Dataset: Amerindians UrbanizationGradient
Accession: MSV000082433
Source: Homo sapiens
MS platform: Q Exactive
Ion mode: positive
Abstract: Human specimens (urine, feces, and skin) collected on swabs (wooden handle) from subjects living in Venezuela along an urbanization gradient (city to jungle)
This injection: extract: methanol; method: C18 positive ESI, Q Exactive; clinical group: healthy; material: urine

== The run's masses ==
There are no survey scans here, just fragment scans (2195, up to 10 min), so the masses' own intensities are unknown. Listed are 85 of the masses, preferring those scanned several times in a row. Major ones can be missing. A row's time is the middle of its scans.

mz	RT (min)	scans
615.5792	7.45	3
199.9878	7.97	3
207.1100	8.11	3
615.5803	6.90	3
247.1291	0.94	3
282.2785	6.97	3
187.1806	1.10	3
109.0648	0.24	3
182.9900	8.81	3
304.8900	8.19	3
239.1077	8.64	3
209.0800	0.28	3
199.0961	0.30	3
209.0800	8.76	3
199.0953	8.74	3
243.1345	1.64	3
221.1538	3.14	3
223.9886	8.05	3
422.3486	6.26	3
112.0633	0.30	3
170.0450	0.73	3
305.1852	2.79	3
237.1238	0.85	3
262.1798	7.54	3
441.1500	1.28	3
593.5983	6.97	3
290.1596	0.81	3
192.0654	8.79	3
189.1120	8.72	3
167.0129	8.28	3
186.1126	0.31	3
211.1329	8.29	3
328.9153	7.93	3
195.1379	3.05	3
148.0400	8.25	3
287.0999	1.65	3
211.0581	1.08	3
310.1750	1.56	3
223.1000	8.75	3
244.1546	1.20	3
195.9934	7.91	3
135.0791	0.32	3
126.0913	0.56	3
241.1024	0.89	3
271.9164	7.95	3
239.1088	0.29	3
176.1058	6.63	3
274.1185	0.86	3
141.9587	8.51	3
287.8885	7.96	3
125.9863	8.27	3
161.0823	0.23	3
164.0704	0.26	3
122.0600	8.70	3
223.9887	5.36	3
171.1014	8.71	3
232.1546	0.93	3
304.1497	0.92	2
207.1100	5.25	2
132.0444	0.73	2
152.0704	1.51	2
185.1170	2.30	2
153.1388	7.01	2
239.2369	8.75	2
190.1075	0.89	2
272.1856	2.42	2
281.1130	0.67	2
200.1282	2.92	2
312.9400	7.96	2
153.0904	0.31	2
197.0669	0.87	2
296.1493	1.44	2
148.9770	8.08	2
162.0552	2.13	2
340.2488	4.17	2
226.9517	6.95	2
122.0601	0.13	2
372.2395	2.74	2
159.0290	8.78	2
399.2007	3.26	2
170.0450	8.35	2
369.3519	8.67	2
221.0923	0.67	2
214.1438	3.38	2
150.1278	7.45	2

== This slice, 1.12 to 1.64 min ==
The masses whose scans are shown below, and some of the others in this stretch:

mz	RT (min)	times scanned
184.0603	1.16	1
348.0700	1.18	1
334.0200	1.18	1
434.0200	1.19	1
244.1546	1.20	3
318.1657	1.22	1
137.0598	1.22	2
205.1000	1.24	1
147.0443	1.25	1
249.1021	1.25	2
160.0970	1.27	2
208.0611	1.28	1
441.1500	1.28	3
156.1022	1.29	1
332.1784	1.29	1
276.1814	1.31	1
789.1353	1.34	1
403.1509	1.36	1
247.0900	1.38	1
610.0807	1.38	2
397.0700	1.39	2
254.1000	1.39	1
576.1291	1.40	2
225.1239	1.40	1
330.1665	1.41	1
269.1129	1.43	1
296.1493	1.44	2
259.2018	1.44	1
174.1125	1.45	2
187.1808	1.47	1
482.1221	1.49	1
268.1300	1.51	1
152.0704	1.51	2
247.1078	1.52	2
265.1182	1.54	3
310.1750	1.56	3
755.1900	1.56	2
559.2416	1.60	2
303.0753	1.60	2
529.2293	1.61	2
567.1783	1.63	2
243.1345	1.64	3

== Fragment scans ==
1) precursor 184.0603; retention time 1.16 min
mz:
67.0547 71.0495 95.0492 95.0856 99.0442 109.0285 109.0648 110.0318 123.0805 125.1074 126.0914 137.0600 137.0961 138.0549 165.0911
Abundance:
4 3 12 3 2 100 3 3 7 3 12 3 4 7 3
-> Composition C8H10NO4+; not identified further. Confidence 1.00. Class: Carboxylic acids and derivatives.
Annotated peaks: m/z 67.0547 C5H7+ loss of C3H3NO4; m/z 95.0492 C6H7O+ loss of C2H3NO3; m/z 109.0285 C6H5O2+ loss of C2H5NO2; m/z 138.0549 C7H8NO2+ loss of CH2O2

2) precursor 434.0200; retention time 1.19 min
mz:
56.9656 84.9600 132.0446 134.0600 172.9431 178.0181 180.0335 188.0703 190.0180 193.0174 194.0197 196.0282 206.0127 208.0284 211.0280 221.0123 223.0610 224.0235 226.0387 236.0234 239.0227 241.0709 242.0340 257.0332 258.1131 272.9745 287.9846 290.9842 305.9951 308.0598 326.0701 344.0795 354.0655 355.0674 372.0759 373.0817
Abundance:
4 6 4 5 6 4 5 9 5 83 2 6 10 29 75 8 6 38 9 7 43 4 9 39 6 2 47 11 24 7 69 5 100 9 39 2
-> Tentative formulas, best first: C15H16NO10S2+ 0.09.

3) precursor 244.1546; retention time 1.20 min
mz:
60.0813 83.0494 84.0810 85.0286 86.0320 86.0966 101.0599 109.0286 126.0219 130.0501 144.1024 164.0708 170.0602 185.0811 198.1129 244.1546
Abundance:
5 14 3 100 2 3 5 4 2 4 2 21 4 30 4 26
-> Lipid: CAR 5:1 (C12H21NO4, [M+H]+).
Annotated peaks: m/z 60.0813 C3H10N+ loss of C9H12O4; m/z 83.0494 C5H7O+ loss of C7H15NO3; m/z 85.0286 C4H5O2+ loss of C8H17NO2; m/z 101.0599 C5H9O2+ loss of C7H13NO2; m/z 164.0708 C9H10NO2+; m/z 185.0811 C9H13O4+ loss of C3H9N; m/z 198.1129 C10H16NO3+ loss of C2H6O; m/z 244.1546 C12H22NO4+ (precursor)

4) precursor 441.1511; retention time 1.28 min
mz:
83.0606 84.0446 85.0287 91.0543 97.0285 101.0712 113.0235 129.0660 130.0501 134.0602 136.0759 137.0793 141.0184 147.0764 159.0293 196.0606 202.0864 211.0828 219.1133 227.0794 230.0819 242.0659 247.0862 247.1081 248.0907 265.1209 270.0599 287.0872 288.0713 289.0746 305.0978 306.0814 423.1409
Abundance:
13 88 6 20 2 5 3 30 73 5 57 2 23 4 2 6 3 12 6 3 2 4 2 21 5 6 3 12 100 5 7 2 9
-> C19H25N2O10+; most likely C19H24N2O10 as [M+H]+. No structure assigned. Confidence 0.98. Class: Carboxylic acids and derivatives.
Annotated peaks: m/z 83.0606 C4H7N2+; m/z 84.0446 C4H6NO+; m/z 85.0287 C4H5O2+; m/z 91.0543 C7H7+; m/z 101.0712 C4H9N2O+; m/z 129.0660 C5H9N2O2+; m/z 130.0501 C5H8NO3+; m/z 134.0602 C8H8NO+; m/z 136.0759 C8H10NO+; m/z 141.0184 C6H5O4+; m/z 147.0764 C5H11N2O3+; m/z 196.0606 C9H10NO4+; m/z 219.1133 C12H15N2O2+; m/z 247.1081 C13H15N2O3+ loss of C6H10O7; m/z 248.0907 C13H14NO4+ loss of C6H11NO6; m/z 287.0872 C11H15N2O7+ loss of C8H10O3; m/z 288.0713 C11H14NO8+ loss of C8H11NO2; m/z 305.0978 C11H17N2O8+ loss of C8H8O2; m/z 423.1409 C19H23N2O9+ loss of H2O
Possible structures for C19H24N2O10 [M+H]+ (probability): NC(=O)CCC(NC(=O)Cc1ccccc1)C(=O)OC1OC(C(=O)O)C(O)C(O)C1O (in silico), p=0.13; not listed, p=0.87

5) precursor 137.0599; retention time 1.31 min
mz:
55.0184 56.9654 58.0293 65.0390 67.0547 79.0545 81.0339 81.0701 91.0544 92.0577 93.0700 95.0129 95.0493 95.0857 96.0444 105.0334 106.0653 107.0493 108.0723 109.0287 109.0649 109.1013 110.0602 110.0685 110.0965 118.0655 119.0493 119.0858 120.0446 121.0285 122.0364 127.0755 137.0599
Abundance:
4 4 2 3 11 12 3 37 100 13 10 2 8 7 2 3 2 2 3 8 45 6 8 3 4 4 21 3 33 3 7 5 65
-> Composition C8H9O2+; not identified further. Possibly formed in the source. Confidence 1.00.
Annotated peaks: m/z 67.0547 C5H7+ loss of C3H2O2; m/z 79.0545 C6H7+ loss of C2H2O2; m/z 81.0701 C6H9+ loss of C2O2; m/z 91.0544 C7H7+ loss of CH2O2; m/z 93.0700 C7H9+ loss of CO2; m/z 95.0493 C6H7O+ loss of C2H2O; m/z 109.0287 C6H5O2+ loss of C2H4; m/z 109.0649 C7H9O+ loss of CO; m/z 119.0493 C8H7O+ loss of H2O; m/z 137.0599 C8H9O2+ (precursor)

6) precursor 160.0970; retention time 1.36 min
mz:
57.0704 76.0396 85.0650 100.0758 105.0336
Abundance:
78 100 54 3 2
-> C7H14NO3+; most likely C7H13NO3 as [M+H]+. No structure assigned. Confidence 0.99. Class: Carboxylic acids and derivatives.
Annotated peaks: m/z 57.0704 C4H9+ loss of C3H5NO3; m/z 76.0396 C2H6NO2+ loss of C5H8O; m/z 85.0650 C5H9O+ loss of C2H5NO2
Possible structures for C7H13NO3 [M+H]+ (probability): Gly-C5:0, CCCCC(=O)NCC(=O)O, p=0.18; Isovalerylglycine, CC(C)CC(=O)NCC(=O)O, p=0.08; not listed, p=0.74

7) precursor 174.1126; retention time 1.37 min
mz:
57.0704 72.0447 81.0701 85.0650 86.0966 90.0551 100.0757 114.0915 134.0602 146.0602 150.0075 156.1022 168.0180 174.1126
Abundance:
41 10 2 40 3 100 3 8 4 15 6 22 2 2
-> C8H16NO3+; most likely C8H15NO3 as [M+H]+. No structure assigned. Confidence 0.99. Class: Carboxylic acids and derivatives.
Annotated peaks: m/z 57.0704 C4H9+ loss of C4H7NO3; m/z 72.0447 C3H6NO+ loss of C5H10O2; m/z 85.0650 C5H9O+ loss of C3H7NO2; m/z 90.0551 C3H8NO2+ loss of C5H8O; m/z 114.0915 C6H12NO+ loss of C2H4O2; m/z 156.1022 C8H14NO2+ loss of H2O; m/z 174.1126 C8H16NO3+ (precursor)

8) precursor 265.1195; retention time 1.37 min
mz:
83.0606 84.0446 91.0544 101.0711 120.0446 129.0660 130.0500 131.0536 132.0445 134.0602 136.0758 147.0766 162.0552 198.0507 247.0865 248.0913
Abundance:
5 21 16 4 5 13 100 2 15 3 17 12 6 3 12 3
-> [M+H]+, C13H16N2O4, NC(=O)CCC(NC(=O)Cc1ccccc1)C(=O)O, Phenylacetylglutamine [level 2]. Compound class: Carboxylic acids and derivatives.
Annotated peaks: m/z 83.0606 C4H7N2+ loss of C9H10O4; m/z 84.0446 C4H6NO+ loss of C9H11NO3; m/z 91.0544 C7H7+ benzyl/tropylium; m/z 101.0711 C4H9N2O+ loss of C9H8O3; m/z 129.0660 C5H9N2O2+ loss of C8H8O2; m/z 130.0500 C5H8NO3+ (*C(CCC(N)=O)C(=O)O); m/z 136.0758 C8H10NO+ (*NC(=O)Cc1ccccc1); m/z 147.0766 C5H11N2O3+ (*NC(CCC(N)=O)C(=O)O)

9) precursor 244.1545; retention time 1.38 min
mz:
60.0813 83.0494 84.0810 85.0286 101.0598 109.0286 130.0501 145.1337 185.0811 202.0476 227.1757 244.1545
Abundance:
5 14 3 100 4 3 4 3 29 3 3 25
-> Composition C12H22NO4+; not identified further. Confidence 1.00. Class: Fatty Acyls.
Annotated peaks: m/z 60.0813 C3H10N+ loss of C9H12O4; m/z 83.0494 C5H7O+ loss of C7H15NO3; m/z 85.0286 C4H5O2+ loss of C8H17NO2; m/z 101.0598 C5H9O2+ loss of C7H13NO2; m/z 185.0811 C9H13O4+ loss of C3H9N; m/z 244.1545 C12H22NO4+ (precursor)

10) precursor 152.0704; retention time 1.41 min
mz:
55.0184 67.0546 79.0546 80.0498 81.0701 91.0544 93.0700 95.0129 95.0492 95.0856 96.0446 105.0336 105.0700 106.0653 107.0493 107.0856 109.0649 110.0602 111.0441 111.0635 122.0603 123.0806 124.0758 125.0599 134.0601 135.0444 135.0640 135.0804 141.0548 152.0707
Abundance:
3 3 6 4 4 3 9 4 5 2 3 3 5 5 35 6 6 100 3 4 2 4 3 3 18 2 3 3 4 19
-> Composition C8H10NO2+; not identified further. Confidence 1.00.
Annotated peaks: m/z 79.0546 C6H7+ loss of C2H3NO2; m/z 80.0498 C5H6N+ loss of C3H4O2; m/z 81.0701 C6H9+ loss of C2HNO2; m/z 93.0700 C7H9+ loss of CHNO2; m/z 95.0492 C6H7O+ loss of C2H3NO; m/z 106.0653 C7H8N+ loss of CH2O2; m/z 107.0493 C7H7O+ loss of CH3NO; m/z 109.0649 C7H9O+ loss of HNCO; m/z 110.0602 C6H8NO+ loss of C2H2O; m/z 134.0601 C8H8NO+ loss of H2O; m/z 152.0707 C8H10NO2+ (precursor)

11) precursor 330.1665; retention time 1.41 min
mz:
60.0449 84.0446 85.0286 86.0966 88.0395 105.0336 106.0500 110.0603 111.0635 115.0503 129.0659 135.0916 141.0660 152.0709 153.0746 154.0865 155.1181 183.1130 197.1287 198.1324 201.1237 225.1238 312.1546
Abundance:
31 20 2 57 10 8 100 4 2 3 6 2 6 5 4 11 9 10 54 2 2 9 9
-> Composition C14H24N3O6+; not identified further. Confidence 1.00. Class: Carboxylic acids and derivatives.
Annotated peaks: m/z 60.0449 C2H6NO+; m/z 84.0446 C4H6NO+; m/z 86.0966 C5H12N+; m/z 88.0395 C3H6NO2+; m/z 105.0336 C7H5O+; m/z 106.0500 C3H8NO3+; m/z 129.0659 C5H9N2O2+; m/z 141.0660 C6H9N2O2+ loss of C8H15NO4; m/z 152.0709 C8H10NO2+ loss of C6H14N2O4; m/z 154.0865 C8H12NO2+ loss of C6H12N2O4; m/z 155.1181 C8H15N2O+ loss of C6H9NO5; m/z 183.1130 C9H15N2O2+ loss of C5H9NO4; m/z 197.1287 C10H17N2O2+ loss of C4H7NO4; m/z 225.1238 C11H17N2O3+ loss of C3H7NO3; m/z 312.1546 C14H22N3O5+ loss of H2O
Possible structures (probability): Glu-Leu-Ser, CC(C)CC(NC(=O)C(N)CCC(=O)O)C(=O)NC(CO)C(=O)O as [M+H-H2O]+, p=0.12; CC(C)CC(NC(=O)C1CCC(=O)N1)C(=O)NC(CO)C(=O)O as [M+H]+ (in silico), p=0.07; Glu-Ile-Ser, CCC(C)C(NC(=O)C(N)CCC(=O)O)C(=O)NC(CO)C(=O)O as [M+H-H2O]+, p=0.04; not listed, p=0.77

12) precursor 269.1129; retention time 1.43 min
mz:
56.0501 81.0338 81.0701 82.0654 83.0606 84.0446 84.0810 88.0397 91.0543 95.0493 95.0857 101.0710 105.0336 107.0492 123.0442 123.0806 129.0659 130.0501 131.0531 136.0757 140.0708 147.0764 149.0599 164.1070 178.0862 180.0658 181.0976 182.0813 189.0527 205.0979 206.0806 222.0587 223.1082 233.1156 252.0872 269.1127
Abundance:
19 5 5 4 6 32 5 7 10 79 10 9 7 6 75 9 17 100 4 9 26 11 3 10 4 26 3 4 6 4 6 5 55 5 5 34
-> C12H17N2O5+; most likely C12H16N2O5 as [M+H]+. No structure assigned. Confidence 0.93. Class: Carboxylic acids and derivatives.
Annotated peaks: m/z 56.0501 C3H6N+; m/z 81.0338 C5H5O+ loss of C7H12N2O4; m/z 81.0701 C6H9+ loss of C6H8N2O5; m/z 82.0654 C5H8N+ loss of C7H9NO5; m/z 83.0606 C4H7N2+ loss of C8H10O5; m/z 84.0446 C4H6NO+ loss of C8H11NO4; m/z 84.0810 C5H10N+ loss of C7H7NO5; m/z 88.0397 C3H6NO2+ loss of C9H11NO3; m/z 91.0543 C7H7+ loss of C5H10N2O5; m/z 95.0493 C6H7O+ loss of C6H10N2O4; m/z 95.0857 C7H11+ loss of C5H6N2O5; m/z 101.0710 C4H9N2O+ loss of C8H8O4; m/z 105.0336 C7H5O+ loss of C5H12N2O4; m/z 107.0492 C7H7O+ loss of C5H10N2O4; m/z 123.0442 C7H7O2+ loss of C5H10N2O3; m/z 123.0806 C8H11O+ loss of C4H6N2O4; m/z 129.0659 C5H9N2O2+ loss of C7H8O3; m/z 130.0501 C5H8NO3+ loss of C7H9NO2; m/z 136.0757 C8H10NO+ loss of C4H7NO4; m/z 140.0708 C7H10NO2+ loss of C5H7NO3; m/z 147.0764 C5H11N2O3+ loss of C7H6O2; m/z 164.1070 C10H14NO+ loss of C2H3NO4; m/z 180.0658 C9H10NO3+ loss of C3H7NO2; m/z 182.0813 C9H12NO3+ loss of C3H5NO2; m/z 205.0979 C11H13N2O2+ loss of CH2O2 + H2O; m/z 206.0806 C11H12NO3+ loss of CH5NO2; m/z 223.1082 C11H15N2O3+ loss of CH2O2; m/z 252.0872 C12H14NO5+ loss of NH3; m/z 269.1127 C12H17N2O5+ (precursor)

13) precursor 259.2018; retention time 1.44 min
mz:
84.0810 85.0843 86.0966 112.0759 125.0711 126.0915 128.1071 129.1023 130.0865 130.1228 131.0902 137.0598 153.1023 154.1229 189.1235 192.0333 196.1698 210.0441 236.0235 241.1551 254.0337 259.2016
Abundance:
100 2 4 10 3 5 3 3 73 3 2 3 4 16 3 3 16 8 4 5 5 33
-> C13H27N2O3+; most likely C13H26N2O3 as [M+H]+. No structure assigned. Confidence 0.98. Class: Carboxylic acids and derivatives.
Annotated peaks: m/z 84.0810 C5H10N+ loss of C8H17NO3; m/z 112.0759 C6H10NO+ loss of C7H17NO2; m/z 126.0915 C7H12NO+ loss of C6H15NO2; m/z 130.0865 C6H12NO2+ loss of C7H15NO; m/z 154.1229 C9H16NO+ loss of C4H11NO2; m/z 196.1698 C12H22NO+ loss of CH5NO2; m/z 259.2016 C13H27N2O3+ (precursor)

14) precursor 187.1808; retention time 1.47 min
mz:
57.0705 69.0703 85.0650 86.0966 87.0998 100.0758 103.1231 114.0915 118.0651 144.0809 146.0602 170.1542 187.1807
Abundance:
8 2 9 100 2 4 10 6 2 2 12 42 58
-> C10H23N2O+; most likely C10H22N2O as [M+H]+. No structure assigned. Confidence 0.99.
Annotated peaks: m/z 57.0705 C4H9+ loss of C6H14N2O; m/z 85.0650 C5H9O+ loss of C5H14N2; m/z 86.0966 C5H12N+ loss of C5H11NO; m/z 100.0758 C5H10NO+ loss of C5H13N; m/z 103.1231 C5H15N2+ loss of C5H8O; m/z 114.0915 C6H12NO+ loss of C4H11N; m/z 170.1542 C10H20NO+ loss of NH3; m/z 187.1807 C10H23N2O+ (precursor)
Possible structures for C10H22N2O [M+H]+ (probability): C5:0 Cadaverine, CCCCC(=O)NCCCCCN (in silico), p=0.06; N-(5-aminopentyl)-3-methylbutanamide, CC(C)CC(=O)NCCCCCN (in silico), p=0.05; not listed, p=0.89

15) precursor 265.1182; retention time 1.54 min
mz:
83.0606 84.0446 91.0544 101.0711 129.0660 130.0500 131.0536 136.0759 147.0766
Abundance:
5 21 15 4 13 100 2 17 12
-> Putatively Phenylacetylglutamine (C13H16N2O4, [M+H]+): c1ccc(CC(=O)NC(CCC(N)=O)C(=O)O)cc1. (Carboxylic acids and derivatives).
Annotated peaks: m/z 83.0606 C4H7N2+ loss of C9H10O4; m/z 84.0446 C4H6NO+ loss of C9H11NO3; m/z 91.0544 C7H7+ benzyl/tropylium; m/z 101.0711 C4H9N2O+ loss of C9H8O3; m/z 129.0660 C5H9N2O2+ loss of C8H8O2; m/z 130.0500 C5H8NO3+ (*C(CCC(N)=O)C(=O)O); m/z 136.0759 C8H10NO+ (*NC(=O)Cc1ccccc1); m/z 147.0766 C5H11N2O3+ (*NC(CCC(N)=O)C(=O)O)

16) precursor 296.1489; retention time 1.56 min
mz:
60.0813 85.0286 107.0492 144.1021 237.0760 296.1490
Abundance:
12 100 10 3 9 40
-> Composition C15H22NO5+; not identified further. Confidence 1.00. Class: Fatty Acyls.
Annotated peaks: m/z 60.0813 C3H10N+; m/z 85.0286 C4H5O2+; m/z 107.0492 C7H7O+ loss of C8H15NO4; m/z 237.0760 C12H13O5+ loss of C3H9N; m/z 296.1490 C15H22NO5+ (precursor)
Possible structures for C15H21NO5 [M+H]+ (probability): 4-hydroxyphenylacetoylcarnitine, C[N+](C)(C)CC(CC(=O)[O-])OC(=O)Cc1ccc(O)cc1, p=0.28; C[N+](C)(C)CC(CC(=O)[O-])OC(=O)Cc1cccc(O)c1 (in silico), p=0.03; not listed, p=0.69

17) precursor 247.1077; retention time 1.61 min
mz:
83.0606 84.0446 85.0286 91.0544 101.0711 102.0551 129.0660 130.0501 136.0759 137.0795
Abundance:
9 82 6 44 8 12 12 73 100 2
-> Phenylacetylglutamine, NC(=O)CCC(NC(=O)Cc1ccccc1)C(=O)O; C13H16N2O4, [M+H-H2O]+. No standard was run. Confidence 0.90. Class: Carboxylic acids and derivatives.
Annotated peaks: m/z 83.0606 C4H7N2+ loss of C9H8O3; m/z 84.0446 C4H6NO+ loss of C9H9NO2; m/z 85.0286 C4H5O2+ loss of C9H10N2O; m/z 91.0544 C7H7+ benzyl/tropylium; m/z 101.0711 C4H9N2O+ loss of C9H6O2; m/z 102.0551 C4H8NO2+ loss of C9H7NO; m/z 129.0660 C5H9N2O2+ loss of C8H6O; m/z 130.0501 C5H8NO3+ (*C(CCC(N)=O)C(=O)O); m/z 136.0759 C8H10NO+ (*NC(=O)Cc1ccccc1)
Possible structures (probability): Phenylacetylglutamine, NC(=O)CCC(NC(=O)Cc1ccccc1)C(=O)O as [M+H-H2O]+, p=0.90; Antineoplaston A10, O=C1CCC(NC(=O)Cc2ccccc2)C(=O)N1 as [M+H]+, p=0.07; not listed, p=0.03

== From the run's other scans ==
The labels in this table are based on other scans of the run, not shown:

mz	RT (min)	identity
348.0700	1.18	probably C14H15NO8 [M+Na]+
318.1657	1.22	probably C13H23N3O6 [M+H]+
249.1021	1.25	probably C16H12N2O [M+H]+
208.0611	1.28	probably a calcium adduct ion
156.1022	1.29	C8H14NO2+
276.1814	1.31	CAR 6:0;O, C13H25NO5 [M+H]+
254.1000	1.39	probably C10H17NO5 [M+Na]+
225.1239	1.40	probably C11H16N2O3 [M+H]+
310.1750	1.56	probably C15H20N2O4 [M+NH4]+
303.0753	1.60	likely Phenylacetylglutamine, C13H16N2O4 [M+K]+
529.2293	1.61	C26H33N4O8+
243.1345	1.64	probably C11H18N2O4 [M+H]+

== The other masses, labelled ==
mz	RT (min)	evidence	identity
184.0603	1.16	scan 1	C8H10NO4+
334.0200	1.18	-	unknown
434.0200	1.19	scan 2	unknown
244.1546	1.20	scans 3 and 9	CAR 5:1, C12H21NO4 [M+H]+
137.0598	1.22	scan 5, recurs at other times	C8H9O2+ (perhaps background, or a peak's tail)
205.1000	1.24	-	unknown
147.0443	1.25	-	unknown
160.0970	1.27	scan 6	probably C7H13NO3 [M+H]+
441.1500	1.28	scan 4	probably C19H24N2O10 [M+H]+
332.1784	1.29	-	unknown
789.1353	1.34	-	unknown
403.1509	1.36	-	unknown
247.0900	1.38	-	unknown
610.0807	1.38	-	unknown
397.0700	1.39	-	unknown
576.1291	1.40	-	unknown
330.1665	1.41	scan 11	C14H24N3O6+
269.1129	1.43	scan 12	probably C12H16N2O5 [M+H]+
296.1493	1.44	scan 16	C15H22NO5+
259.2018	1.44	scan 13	probably C13H26N2O3 [M+H]+
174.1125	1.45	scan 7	probably C8H15NO3 [M+H]+
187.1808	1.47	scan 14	probably C10H22N2O [M+H]+
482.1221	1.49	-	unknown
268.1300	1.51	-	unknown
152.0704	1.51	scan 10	C8H10NO2+
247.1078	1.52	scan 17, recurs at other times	Phenylacetylglutamine, C13H16N2O4 [M+H-H2O]+ (perhaps background, or a peak's tail)
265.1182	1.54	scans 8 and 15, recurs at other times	putatively Phenylacetylglutamine, C13H16N2O4 [M+H]+ (perhaps background, or a peak's tail)
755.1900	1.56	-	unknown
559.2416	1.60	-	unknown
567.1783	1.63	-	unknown